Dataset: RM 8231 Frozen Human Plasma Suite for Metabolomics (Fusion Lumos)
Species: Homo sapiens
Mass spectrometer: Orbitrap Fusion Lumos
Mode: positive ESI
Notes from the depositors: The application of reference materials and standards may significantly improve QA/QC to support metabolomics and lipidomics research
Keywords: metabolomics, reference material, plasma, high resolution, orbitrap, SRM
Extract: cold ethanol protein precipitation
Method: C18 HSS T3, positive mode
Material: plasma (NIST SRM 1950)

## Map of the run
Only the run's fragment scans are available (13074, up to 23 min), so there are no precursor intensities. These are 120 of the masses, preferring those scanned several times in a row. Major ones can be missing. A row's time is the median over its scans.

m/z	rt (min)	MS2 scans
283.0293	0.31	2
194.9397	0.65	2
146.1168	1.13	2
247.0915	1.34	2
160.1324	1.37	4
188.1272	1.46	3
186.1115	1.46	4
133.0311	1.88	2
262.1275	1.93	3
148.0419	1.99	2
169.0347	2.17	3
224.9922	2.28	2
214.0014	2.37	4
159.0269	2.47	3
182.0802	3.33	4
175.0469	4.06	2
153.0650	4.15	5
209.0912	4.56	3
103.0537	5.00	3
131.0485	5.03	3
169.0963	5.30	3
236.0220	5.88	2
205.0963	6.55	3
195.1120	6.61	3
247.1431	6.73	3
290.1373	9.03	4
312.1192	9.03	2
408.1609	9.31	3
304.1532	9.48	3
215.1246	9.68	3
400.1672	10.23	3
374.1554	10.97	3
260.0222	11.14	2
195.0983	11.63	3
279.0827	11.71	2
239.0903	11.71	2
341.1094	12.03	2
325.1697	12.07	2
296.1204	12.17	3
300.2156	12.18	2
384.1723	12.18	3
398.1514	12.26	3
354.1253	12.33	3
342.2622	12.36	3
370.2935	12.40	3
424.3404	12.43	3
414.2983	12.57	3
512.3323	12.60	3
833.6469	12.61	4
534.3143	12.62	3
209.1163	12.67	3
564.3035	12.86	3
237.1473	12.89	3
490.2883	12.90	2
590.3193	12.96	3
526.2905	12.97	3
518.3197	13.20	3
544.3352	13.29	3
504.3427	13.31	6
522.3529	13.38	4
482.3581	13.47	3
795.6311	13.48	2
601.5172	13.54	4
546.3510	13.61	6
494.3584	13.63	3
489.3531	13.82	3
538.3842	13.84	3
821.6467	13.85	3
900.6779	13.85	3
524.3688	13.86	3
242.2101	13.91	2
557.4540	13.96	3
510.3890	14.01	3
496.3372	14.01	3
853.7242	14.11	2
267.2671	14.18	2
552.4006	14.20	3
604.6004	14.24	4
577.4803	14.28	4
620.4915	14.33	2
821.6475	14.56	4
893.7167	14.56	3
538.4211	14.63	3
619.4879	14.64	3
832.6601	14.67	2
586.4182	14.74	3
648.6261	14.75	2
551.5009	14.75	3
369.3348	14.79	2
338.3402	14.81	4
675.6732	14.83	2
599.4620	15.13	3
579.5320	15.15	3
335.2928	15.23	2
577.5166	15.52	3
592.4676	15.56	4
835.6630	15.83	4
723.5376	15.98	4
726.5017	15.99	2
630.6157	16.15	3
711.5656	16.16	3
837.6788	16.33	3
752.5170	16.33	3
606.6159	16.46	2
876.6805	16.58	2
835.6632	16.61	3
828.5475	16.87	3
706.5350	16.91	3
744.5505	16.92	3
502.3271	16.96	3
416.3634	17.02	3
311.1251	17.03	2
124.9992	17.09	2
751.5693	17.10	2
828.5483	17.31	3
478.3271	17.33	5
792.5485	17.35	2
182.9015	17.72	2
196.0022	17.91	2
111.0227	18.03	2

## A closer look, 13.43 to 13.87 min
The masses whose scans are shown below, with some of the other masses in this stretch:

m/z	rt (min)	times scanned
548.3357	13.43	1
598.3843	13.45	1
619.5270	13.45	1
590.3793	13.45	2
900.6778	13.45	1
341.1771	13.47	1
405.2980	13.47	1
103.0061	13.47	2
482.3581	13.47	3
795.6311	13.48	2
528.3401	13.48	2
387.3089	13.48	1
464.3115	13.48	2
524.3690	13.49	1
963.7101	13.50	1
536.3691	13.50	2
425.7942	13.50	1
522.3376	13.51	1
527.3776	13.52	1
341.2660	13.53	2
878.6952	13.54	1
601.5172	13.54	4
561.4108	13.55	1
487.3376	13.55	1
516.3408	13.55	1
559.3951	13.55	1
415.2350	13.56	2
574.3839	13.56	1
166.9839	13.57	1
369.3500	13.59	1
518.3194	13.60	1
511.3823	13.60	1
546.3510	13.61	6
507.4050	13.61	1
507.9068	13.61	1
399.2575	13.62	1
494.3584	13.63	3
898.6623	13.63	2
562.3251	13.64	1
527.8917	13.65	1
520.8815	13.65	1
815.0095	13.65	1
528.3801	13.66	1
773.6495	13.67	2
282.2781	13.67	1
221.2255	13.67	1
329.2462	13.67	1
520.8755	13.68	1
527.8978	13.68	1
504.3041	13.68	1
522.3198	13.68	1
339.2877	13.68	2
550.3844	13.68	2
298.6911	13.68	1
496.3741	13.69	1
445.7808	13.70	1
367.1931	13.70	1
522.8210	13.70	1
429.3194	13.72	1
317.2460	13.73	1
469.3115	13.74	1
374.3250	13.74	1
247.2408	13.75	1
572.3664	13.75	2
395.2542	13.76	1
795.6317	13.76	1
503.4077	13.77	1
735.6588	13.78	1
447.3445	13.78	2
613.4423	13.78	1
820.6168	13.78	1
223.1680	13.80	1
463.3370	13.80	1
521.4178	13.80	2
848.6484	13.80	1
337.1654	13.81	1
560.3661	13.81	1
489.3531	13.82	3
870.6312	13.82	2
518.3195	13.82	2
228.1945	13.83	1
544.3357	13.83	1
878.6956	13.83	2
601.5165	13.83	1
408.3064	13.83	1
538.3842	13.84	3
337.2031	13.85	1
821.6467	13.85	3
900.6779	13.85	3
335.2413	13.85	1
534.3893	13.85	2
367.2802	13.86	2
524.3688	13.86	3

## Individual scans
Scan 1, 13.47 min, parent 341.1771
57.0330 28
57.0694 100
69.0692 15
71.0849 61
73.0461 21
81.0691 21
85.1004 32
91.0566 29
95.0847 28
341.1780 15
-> By mass alone: 95.0847 C7H11+, 85.1004 C6H13+, 81.0691 C6H9+, 71.0849 C5H11+, 69.0692 C5H9+, 57.0694 C4H9+, 57.0330 C3H5O+. Formula candidates: C18H29O4S+, score 0.17. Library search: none.

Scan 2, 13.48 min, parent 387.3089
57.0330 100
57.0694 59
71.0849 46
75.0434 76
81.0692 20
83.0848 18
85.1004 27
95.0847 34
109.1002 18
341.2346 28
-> C22H43O5+; most likely C22H42O5 as [M+H]+. No structure assigned. Class: Glycerolipids.
Assigned peaks:
57.0330 C3H5O+
57.0694 C4H9+
71.0849 C5H11+
75.0434 C3H7O2+
81.0692 C6H9+
83.0848 C6H11+
85.1004 C6H13+
95.0847 C7H11+
109.1002 C8H13+

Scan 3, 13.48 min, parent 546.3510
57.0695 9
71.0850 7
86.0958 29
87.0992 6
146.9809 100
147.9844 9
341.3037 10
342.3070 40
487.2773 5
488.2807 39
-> C26H54NNaO7P+; most likely C26H54NO7P as [M+Na]+. No structure assigned. Class: Glycerophospholipids.
Assigned peaks:
57.0695 C4H9+
71.0850 C5H11+
86.0958 C5H12N+
146.9809 C2H5NaO4P+
487.2773 C23H45NaO7P+ loss of C3H9N

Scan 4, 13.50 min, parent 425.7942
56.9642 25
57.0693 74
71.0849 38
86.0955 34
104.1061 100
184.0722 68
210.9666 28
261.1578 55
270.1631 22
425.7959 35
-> By mass alone: 104.1061 C5H14NO+, 86.0955 C5H12N+, 71.0849 C5H11+, 57.0693 C4H9+. Often a marker: 104.1061 (choline); isomers are possible. No formula scored well. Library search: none.

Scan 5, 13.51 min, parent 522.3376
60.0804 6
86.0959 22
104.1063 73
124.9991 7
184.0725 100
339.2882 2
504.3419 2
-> By mass alone: 104.1063 C5H14NO+, 86.0959 C5H12N+, 60.0804 C3H10N+. Often a marker: 104.1063 (choline); isomers are possible. Formula candidates: C27H49NNaO7+, score 0.26. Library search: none.

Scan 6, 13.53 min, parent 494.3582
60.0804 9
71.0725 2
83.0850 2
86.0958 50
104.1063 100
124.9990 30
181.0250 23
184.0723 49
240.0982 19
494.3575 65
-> Lipid LPC O-17:1 (C25H52NO6P, [M+H]+); chains and positions are not fixed.
Assigned peaks:
60.0804 C3H10N+
86.0958 C5H12N+
104.1063 C5H14NO+
124.9990 C2H6O4P+
181.0250 C5H10O5P+
184.0723 C5H15NO4P+
240.0982 C8H19NO5P+
494.3575 C25H53NO6P+ (precursor)

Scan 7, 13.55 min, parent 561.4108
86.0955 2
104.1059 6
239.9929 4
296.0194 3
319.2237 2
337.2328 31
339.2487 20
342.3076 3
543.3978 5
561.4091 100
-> Neutral losses: H2O to 543.3978. By mass alone: 104.1059 C5H14NO+, 86.0955 C5H12N+. Often a marker: 104.1059 (choline); isomers are possible. No formula scored well. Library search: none.

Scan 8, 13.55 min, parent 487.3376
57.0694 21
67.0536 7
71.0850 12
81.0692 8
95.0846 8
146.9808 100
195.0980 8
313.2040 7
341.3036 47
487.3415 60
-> By mass alone: 95.0846 C7H11+, 81.0692 C6H9+, 71.0850 C5H11+, 67.0536 C5H7+, 57.0694 C4H9+. No formula scored well. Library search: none.

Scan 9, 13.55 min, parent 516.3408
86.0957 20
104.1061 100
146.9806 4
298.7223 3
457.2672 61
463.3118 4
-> Comes out with scan 6, and the two masses fit one molecule, C25H52NO6P, as [M+H]+ there and [M+Na]+ here. So this ion is probably C25H52NNaO6P+.
Assigned peaks:
86.0957 C5H12N+
104.1061 C5H14NO+

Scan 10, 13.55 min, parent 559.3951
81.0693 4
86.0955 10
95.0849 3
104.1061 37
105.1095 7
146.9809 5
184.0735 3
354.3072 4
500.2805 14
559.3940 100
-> By mass alone: 104.1061 C5H14NO+, 95.0849 C7H11+, 86.0955 C5H12N+, 81.0693 C6H9+. Often a marker: 104.1061 (choline); isomers are possible. No formula scored well. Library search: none.

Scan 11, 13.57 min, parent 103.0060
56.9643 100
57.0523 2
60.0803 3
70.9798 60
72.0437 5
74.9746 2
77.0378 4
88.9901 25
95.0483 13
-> Probably not a sample metabolite as such: calcium adduct ion, CaC2H7O2+.

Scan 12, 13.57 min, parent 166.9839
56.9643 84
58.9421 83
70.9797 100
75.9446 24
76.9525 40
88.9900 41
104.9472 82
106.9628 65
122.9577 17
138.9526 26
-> Likely inorganic or metal-containing ion.

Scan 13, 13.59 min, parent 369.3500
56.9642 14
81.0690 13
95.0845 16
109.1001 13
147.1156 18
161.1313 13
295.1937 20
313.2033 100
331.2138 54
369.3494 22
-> Composition C27H45+; not identified further. Some main peaks are unassigned, so the spectrum may be mixed.

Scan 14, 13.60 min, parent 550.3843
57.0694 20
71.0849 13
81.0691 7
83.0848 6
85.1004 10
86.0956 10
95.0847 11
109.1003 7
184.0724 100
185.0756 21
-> lysophosphatidylcholine; LPC 20:1; C28H56NO7P; [M+H]+.
Assigned peaks:
57.0694 C4H9+
71.0849 C5H11+
81.0691 C6H9+
83.0848 C6H11+
85.1004 C6H13+
86.0956 C5H12N+
95.0847 C7H11+
109.1003 C8H13+
184.0724 C5H15NO4P+

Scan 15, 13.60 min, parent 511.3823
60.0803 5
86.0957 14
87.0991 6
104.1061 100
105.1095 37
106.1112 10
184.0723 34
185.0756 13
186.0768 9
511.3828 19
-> By mass alone: 104.1061 C5H14NO+, 86.0957 C5H12N+, 60.0803 C3H10N+. Often a marker: 104.1061 (choline); isomers are possible. No formula scored well. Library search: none.

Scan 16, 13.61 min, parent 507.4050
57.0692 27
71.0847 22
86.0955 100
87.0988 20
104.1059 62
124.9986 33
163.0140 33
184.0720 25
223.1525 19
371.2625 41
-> By mass alone: 104.1059 C5H14NO+, 86.0955 C5H12N+, 71.0847 C5H11+, 57.0692 C4H9+. Often a marker: 104.1059 (choline); isomers are possible. No formula scored well. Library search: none.

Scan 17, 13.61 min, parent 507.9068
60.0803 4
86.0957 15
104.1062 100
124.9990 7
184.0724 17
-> By mass alone: 104.1062 C5H14NO+, 86.0957 C5H12N+. Often a marker: 104.1062 (choline); isomers are possible. No formula scored well. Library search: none.

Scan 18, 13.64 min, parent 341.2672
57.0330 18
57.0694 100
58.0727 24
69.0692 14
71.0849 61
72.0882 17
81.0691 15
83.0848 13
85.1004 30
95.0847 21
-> Formula candidates: C20H37O4+, score 0.74. If right, neutral C20H36O4, [M+H]+. Under C20H37O4+: assigned product ions: 95.0847 C7H11+, 85.1004 C6H13+, 83.0848 C6H11+, 81.0691 C6H9+, 71.0849 C5H11+, 69.0692 C5H9+, 57.0694 C4H9+, 57.0330 C3H5O+. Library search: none.

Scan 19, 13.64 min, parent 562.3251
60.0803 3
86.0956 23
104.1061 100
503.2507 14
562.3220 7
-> Comes out with scan 3, and the two masses fit one molecule, C26H54NO7P, as [M+Na]+ there and [M+K]+ here. A weak lead: LPC 18:0, C26H54NO7P, [M+K]+.
Assigned peaks:
86.0956 C5H12N+
104.1061 C5H14NO+
503.2507 C23H45KO7P+ loss of C3H9N
562.3220 C26H54KNO7P+ (precursor)

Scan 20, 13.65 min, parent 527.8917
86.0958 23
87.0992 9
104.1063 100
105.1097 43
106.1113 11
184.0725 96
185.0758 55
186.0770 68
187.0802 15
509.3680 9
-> By mass alone: 104.1063 C5H14NO+, 86.0958 C5H12N+. Often a marker: 104.1063 (choline); isomers are possible. No formula scored well. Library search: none.

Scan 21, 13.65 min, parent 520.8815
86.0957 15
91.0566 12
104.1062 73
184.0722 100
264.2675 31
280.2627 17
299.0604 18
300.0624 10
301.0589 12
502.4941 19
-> By mass alone: 104.1062 C5H14NO+, 86.0957 C5H12N+. Often a marker: 104.1062 (choline); isomers are possible. No formula scored well. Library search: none.

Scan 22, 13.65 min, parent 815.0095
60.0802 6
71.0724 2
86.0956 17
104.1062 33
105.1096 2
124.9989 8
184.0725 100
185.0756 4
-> By mass alone: 104.1062 C5H14NO+, 86.0956 C5H12N+, 60.0802 C3H10N+. Often a marker: 104.1062 (choline); isomers are possible. No formula scored well. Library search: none.

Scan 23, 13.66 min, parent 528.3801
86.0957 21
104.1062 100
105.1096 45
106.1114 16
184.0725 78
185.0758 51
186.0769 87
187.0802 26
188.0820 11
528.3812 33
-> By mass alone: 104.1062 C5H14NO+, 86.0957 C5H12N+. Often a marker: 104.1062 (choline); isomers are possible. No formula scored well. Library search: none.

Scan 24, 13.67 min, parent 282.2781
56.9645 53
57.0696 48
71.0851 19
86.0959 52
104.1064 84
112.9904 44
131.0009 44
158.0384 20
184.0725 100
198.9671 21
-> By mass alone: 104.1064 C5H14NO+, 86.0959 C5H12N+, 71.0851 C5H11+, 57.0696 C4H9+. Often a marker: 104.1064 (choline); isomers are possible. No formula scored well. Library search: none.

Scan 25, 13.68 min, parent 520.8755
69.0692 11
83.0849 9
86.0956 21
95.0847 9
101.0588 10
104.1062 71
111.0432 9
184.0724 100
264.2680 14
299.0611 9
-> By mass alone: 111.0432 C6H7O2+, 104.1062 C5H14NO+, 101.0588 C5H9O2+, 95.0847 C7H11+, 86.0956 C5H12N+, 83.0849 C6H11+, 69.0692 C5H9+. Often a marker: 104.1062 (choline); isomers are possible. No formula scored well. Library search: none.

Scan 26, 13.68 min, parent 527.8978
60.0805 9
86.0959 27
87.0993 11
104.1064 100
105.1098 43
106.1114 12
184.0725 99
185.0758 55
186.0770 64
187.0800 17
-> By mass alone: 104.1064 C5H14NO+, 86.0959 C5H12N+, 60.0805 C3H10N+. Often a marker: 104.1064 (choline); isomers are possible. No formula scored well. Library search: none.

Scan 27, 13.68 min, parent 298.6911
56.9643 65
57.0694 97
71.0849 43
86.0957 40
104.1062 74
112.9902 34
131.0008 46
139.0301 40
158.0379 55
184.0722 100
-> By mass alone: 86.0957 C5H12N+, 71.0849 C5H11+, 57.0694 C4H9+. No formula scored well. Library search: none.

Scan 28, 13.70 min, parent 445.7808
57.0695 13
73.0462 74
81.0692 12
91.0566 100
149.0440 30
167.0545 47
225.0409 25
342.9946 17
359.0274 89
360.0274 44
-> Likely siloxane background ion.

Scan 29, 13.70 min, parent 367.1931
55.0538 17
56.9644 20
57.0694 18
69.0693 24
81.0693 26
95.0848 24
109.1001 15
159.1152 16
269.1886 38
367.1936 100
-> By mass alone: 159.1152 C12H15+, 109.1001 C8H13+, 95.0848 C7H11+, 81.0693 C6H9+, 69.0693 C5H9+, 57.0694 C4H9+, 55.0538 C4H7+. Formula candidates: C20H31O4S+, score 0.26. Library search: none.

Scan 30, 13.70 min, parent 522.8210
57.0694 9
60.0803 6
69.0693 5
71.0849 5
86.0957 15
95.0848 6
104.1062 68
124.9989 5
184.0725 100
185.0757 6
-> By mass alone: 104.1062 C5H14NO+, 95.0848 C7H11+, 86.0957 C5H12N+, 71.0849 C5H11+, 69.0693 C5H9+, 60.0803 C3H10N+, 57.0694 C4H9+. Often a marker: 104.1062 (choline); isomers are possible. No formula scored well. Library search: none.

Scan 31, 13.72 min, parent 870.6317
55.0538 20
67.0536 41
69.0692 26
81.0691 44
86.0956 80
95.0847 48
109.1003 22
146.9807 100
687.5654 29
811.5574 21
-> Probably PC O-42:6, C50H90NO7P, as [M+Na]+. This ion alone may not settle the call.
Assigned peaks:
55.0538 C4H7+
67.0536 C5H7+
69.0692 C5H9+
81.0691 C6H9+
86.0956 C5H12N+
95.0847 C7H11+
109.1003 C8H13+
146.9807 C2H5NaO4P+
811.5574 C47H81NaO7P+ loss of C3H9N

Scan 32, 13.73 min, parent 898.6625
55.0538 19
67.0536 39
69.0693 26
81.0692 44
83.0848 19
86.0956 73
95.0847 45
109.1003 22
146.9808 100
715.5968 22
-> Probably PC O-44:6, C52H94NO7P, as [M+Na]+. This ion alone may not settle the call.
Assigned peaks:
55.0538 C4H7+
67.0536 C5H7+
69.0693 C5H9+
81.0692 C6H9+
83.0848 C6H11+
86.0956 C5H12N+
95.0847 C7H11+
109.1003 C8H13+
146.9808 C2H5NaO4P+

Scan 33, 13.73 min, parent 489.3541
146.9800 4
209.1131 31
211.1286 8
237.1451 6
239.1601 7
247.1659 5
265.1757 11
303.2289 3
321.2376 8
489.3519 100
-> No formula scored well. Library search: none.

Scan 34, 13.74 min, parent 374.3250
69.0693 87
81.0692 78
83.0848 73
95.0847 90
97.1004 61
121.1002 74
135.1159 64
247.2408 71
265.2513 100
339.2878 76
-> Tentative: MG 18:1 (C21H40O4, [M+NH4]+).
Assigned peaks:
81.0692 C6H9+
83.0848 C6H11+
95.0847 C7H11+
97.1004 C7H13+
121.1002 C9H13+
135.1159 C10H15+
247.2408 C18H31+
265.2513 C18H33O+
339.2878 C21H39O3+ loss of H2O + NH3

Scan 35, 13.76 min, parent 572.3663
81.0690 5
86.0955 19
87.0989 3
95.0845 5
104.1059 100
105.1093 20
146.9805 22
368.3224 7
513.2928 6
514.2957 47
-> Comes out with scan 14, and together they fit one molecule, C28H56NO7P, as [M+H]+ there and [M+Na]+ here. That would make the ion C28H56NNaO7P+.
Assigned peaks:
81.0690 C6H9+
86.0955 C5H12N+
95.0845 C7H11+
104.1059 C5H14NO+
146.9805 C2H5NaO4P+
513.2928 C25H47NaO7P+ loss of C3H9N

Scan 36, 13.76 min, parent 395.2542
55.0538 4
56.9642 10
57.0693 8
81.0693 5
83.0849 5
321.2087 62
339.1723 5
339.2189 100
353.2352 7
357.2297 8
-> Elutes with scan 34, and together they fit one molecule, C21H40O4, as [M+NH4]+ there and [M+K]+ here. Without that clue: Best ion formula, uncertain: C24H36NaO3+. This ion alone may not settle the call. Some main peaks are unassigned, so the spectrum may be mixed.

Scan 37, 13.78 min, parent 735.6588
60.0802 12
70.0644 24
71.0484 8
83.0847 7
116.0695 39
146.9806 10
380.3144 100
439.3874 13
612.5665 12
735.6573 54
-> By mass alone: 116.0695 C5H10NO2+, 83.0847 C6H11+, 71.0484 C4H7O+, 70.0644 C4H8N+, 60.0802 C3H10N+. Often a marker: 70.0644 (proline immonium); isomers are possible. Formula candidates: C45H87N2O5+, score 0.32. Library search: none.

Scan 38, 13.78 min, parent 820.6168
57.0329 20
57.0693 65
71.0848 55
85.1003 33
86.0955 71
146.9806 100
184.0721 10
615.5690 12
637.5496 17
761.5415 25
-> A weak lead: PC O-38:3, C46H88NO7P, [M+Na]+.
Assigned peaks:
57.0329 C3H5O+
57.0693 C4H9+
71.0848 C5H11+
85.1003 C6H13+
86.0955 C5H12N+
146.9806 C2H5NaO4P+
615.5690 C44H73N+•
761.5415 C43H79NaO7P+ loss of C3H9N

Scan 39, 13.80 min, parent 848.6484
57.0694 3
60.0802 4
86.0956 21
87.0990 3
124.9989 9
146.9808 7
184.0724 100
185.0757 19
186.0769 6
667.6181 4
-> Elutes with scan 31, and together they fit one molecule, C50H90NO7P, as [M+Na]+ there and [M+H]+ here. The ion is then C50H91NO7P+.
Assigned peaks:
86.0956 C5H12N+
124.9989 C2H6O4P+
184.0724 C5H15NO4P+

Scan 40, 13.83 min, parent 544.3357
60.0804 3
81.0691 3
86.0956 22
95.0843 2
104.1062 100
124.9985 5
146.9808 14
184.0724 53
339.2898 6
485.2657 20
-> C26H52NNaO7P+; most likely C26H52NO7P as [M+Na]+. No structure assigned.
Assigned peaks:
86.0956 C5H12N+
104.1062 C5H14NO+
146.9808 C2H5NaO4P+

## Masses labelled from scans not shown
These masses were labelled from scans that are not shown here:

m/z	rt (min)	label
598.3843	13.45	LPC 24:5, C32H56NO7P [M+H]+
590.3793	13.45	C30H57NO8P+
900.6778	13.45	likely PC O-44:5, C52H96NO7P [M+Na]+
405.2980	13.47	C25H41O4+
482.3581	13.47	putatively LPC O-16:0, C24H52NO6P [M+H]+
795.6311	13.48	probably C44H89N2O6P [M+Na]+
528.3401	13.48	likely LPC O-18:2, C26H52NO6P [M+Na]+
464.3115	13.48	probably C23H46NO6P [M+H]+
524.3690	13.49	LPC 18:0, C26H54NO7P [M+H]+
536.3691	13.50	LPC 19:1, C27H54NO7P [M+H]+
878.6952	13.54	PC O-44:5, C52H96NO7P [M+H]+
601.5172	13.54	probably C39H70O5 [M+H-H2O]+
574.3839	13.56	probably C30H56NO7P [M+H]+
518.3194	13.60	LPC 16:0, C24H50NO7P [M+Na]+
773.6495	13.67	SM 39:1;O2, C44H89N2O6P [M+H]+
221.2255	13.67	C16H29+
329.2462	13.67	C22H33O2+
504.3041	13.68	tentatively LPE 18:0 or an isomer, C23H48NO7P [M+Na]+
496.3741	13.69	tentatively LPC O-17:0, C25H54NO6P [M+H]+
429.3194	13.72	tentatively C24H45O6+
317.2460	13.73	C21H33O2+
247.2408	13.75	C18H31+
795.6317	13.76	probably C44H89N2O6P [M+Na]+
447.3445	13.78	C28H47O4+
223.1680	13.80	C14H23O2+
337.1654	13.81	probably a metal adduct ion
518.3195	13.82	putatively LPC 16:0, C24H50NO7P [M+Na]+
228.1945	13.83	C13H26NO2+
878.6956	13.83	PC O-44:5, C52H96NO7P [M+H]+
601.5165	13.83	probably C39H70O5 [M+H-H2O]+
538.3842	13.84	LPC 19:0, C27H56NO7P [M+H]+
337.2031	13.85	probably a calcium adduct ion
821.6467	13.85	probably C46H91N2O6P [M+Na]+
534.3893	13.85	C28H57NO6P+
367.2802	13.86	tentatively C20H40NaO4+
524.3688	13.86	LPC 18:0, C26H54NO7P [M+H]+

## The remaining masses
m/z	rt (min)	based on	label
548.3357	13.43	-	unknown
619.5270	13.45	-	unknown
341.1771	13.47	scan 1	unknown
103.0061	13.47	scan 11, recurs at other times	probably a calcium adduct ion (perhaps background, or a peak's tail)
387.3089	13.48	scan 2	probably C22H42O5 [M+H]+
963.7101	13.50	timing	probably [2M+H]+ of the molecule that gives 482.3581 (putatively LPC O-16:0)
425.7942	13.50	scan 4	unknown
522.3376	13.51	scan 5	unknown
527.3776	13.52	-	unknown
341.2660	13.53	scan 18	unknown
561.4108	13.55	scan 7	unknown
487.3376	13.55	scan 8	unknown
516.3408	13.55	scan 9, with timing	probably [M+Na]+ of the molecule that gives 494.3584 (LPC O-17:1)
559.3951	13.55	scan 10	unknown
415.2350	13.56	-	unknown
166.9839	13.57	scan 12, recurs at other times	probably an inorganic or metal-containing ion (perhaps background, or a peak's tail)
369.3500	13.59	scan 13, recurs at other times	probably C27H45+ (the spectrum may be mixed) (perhaps background, or a peak's tail)
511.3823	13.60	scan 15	unknown
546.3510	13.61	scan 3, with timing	probably [M+Na]+ of the molecule that gives 562.3251 (tentatively LPC 18:0)
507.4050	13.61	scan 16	unknown
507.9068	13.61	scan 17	unknown
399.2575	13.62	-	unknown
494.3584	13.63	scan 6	LPC O-17:1, C25H52NO6P [M+H]+
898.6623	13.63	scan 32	likely PC O-44:6, C52H94NO7P [M+Na]+
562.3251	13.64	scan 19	tentatively LPC 18:0, C26H54NO7P [M+K]+
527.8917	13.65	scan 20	unknown
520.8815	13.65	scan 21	unknown
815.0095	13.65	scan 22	unknown
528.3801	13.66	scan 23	unknown
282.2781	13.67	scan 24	unknown
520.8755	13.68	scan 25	unknown
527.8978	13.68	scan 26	unknown
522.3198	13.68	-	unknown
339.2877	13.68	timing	probably [M+H-H2O]+ of the molecule that gives 374.3250 (tentatively MG 18:1 or an isomer)
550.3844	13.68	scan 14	LPC 20:1, C28H56NO7P [M+H]+
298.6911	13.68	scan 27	unknown
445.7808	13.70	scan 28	probably a siloxane background ion
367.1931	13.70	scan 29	unknown
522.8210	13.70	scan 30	unknown
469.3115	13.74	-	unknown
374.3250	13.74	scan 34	tentatively MG 18:1 or an isomer, C21H40O4 [M+NH4]+
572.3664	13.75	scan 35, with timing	probably [M+Na]+ of the molecule that gives 550.3844 (LPC 20:1)
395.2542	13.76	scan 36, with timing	tentatively C24H36NaO3+ (the spectrum may be mixed), though it may just be [M+K]+ of the molecule that gives 374.3250 (tentatively MG 18:1 or an isomer)
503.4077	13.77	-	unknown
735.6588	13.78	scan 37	unknown
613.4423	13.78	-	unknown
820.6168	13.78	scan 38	tentatively PC O-38:3, C46H88NO7P [M+Na]+
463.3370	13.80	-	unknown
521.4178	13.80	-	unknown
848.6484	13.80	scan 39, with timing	probably [M+H]+ of the molecule that gives 870.6312 (likely PC O-42:6)
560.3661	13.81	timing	probably [M+Na]+ of the molecule that gives 538.3842 (LPC 19:0)
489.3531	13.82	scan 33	unknown
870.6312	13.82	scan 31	likely PC O-42:6, C50H90NO7P [M+Na]+
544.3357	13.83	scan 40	probably C26H52NO7P [M+Na]+
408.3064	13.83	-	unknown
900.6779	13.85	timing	probably [M+Na]+ of the molecule that gives 878.6956 (PC O-44:5)
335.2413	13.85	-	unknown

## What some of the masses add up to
- At 13.47 min, 2 masses probably come from one molecule, putatively LPC O-16:0 (C24H52NO6P): 482.3581 [M+H]+ and 963.7101 [2M+H]+.
- At 13.63 min, 2 masses probably come from one molecule, LPC O-17:1 (C25H52NO6P): 494.3584 [M+H]+ and 516.3408 [M+Na]+.
- At 13.64 min, 2 masses probably come from one molecule, tentatively LPC 18:0 (C26H54NO7P): 562.3251 [M+K]+ and 546.3510 [M+Na]+.
- At 13.68 min, 2 masses probably come from one molecule, LPC 20:1 (C28H56NO7P): 550.3844 [M+H]+ and 572.3664 [M+Na]+.
- At 13.74 min, 2 masses probably come from one molecule, tentatively MG 18:1 or an isomer (C21H40O4): 374.3250 [M+NH4]+ and 339.2877 [M+H-H2O]+.
- At 13.82 min, 2 masses probably come from one molecule, likely PC O-42:6 (C50H90NO7P): 870.6312 [M+Na]+ and 848.6484 [M+H]+.
- At 13.83 min, 2 masses probably come from one molecule, PC O-44:5 (C52H96NO7P): 878.6956 [M+H]+ and 900.6779 [M+Na]+.
- At 13.84 min, 2 masses probably come from one molecule, LPC 19:0 (C27H56NO7P): 538.3842 [M+H]+ and 560.3661 [M+Na]+.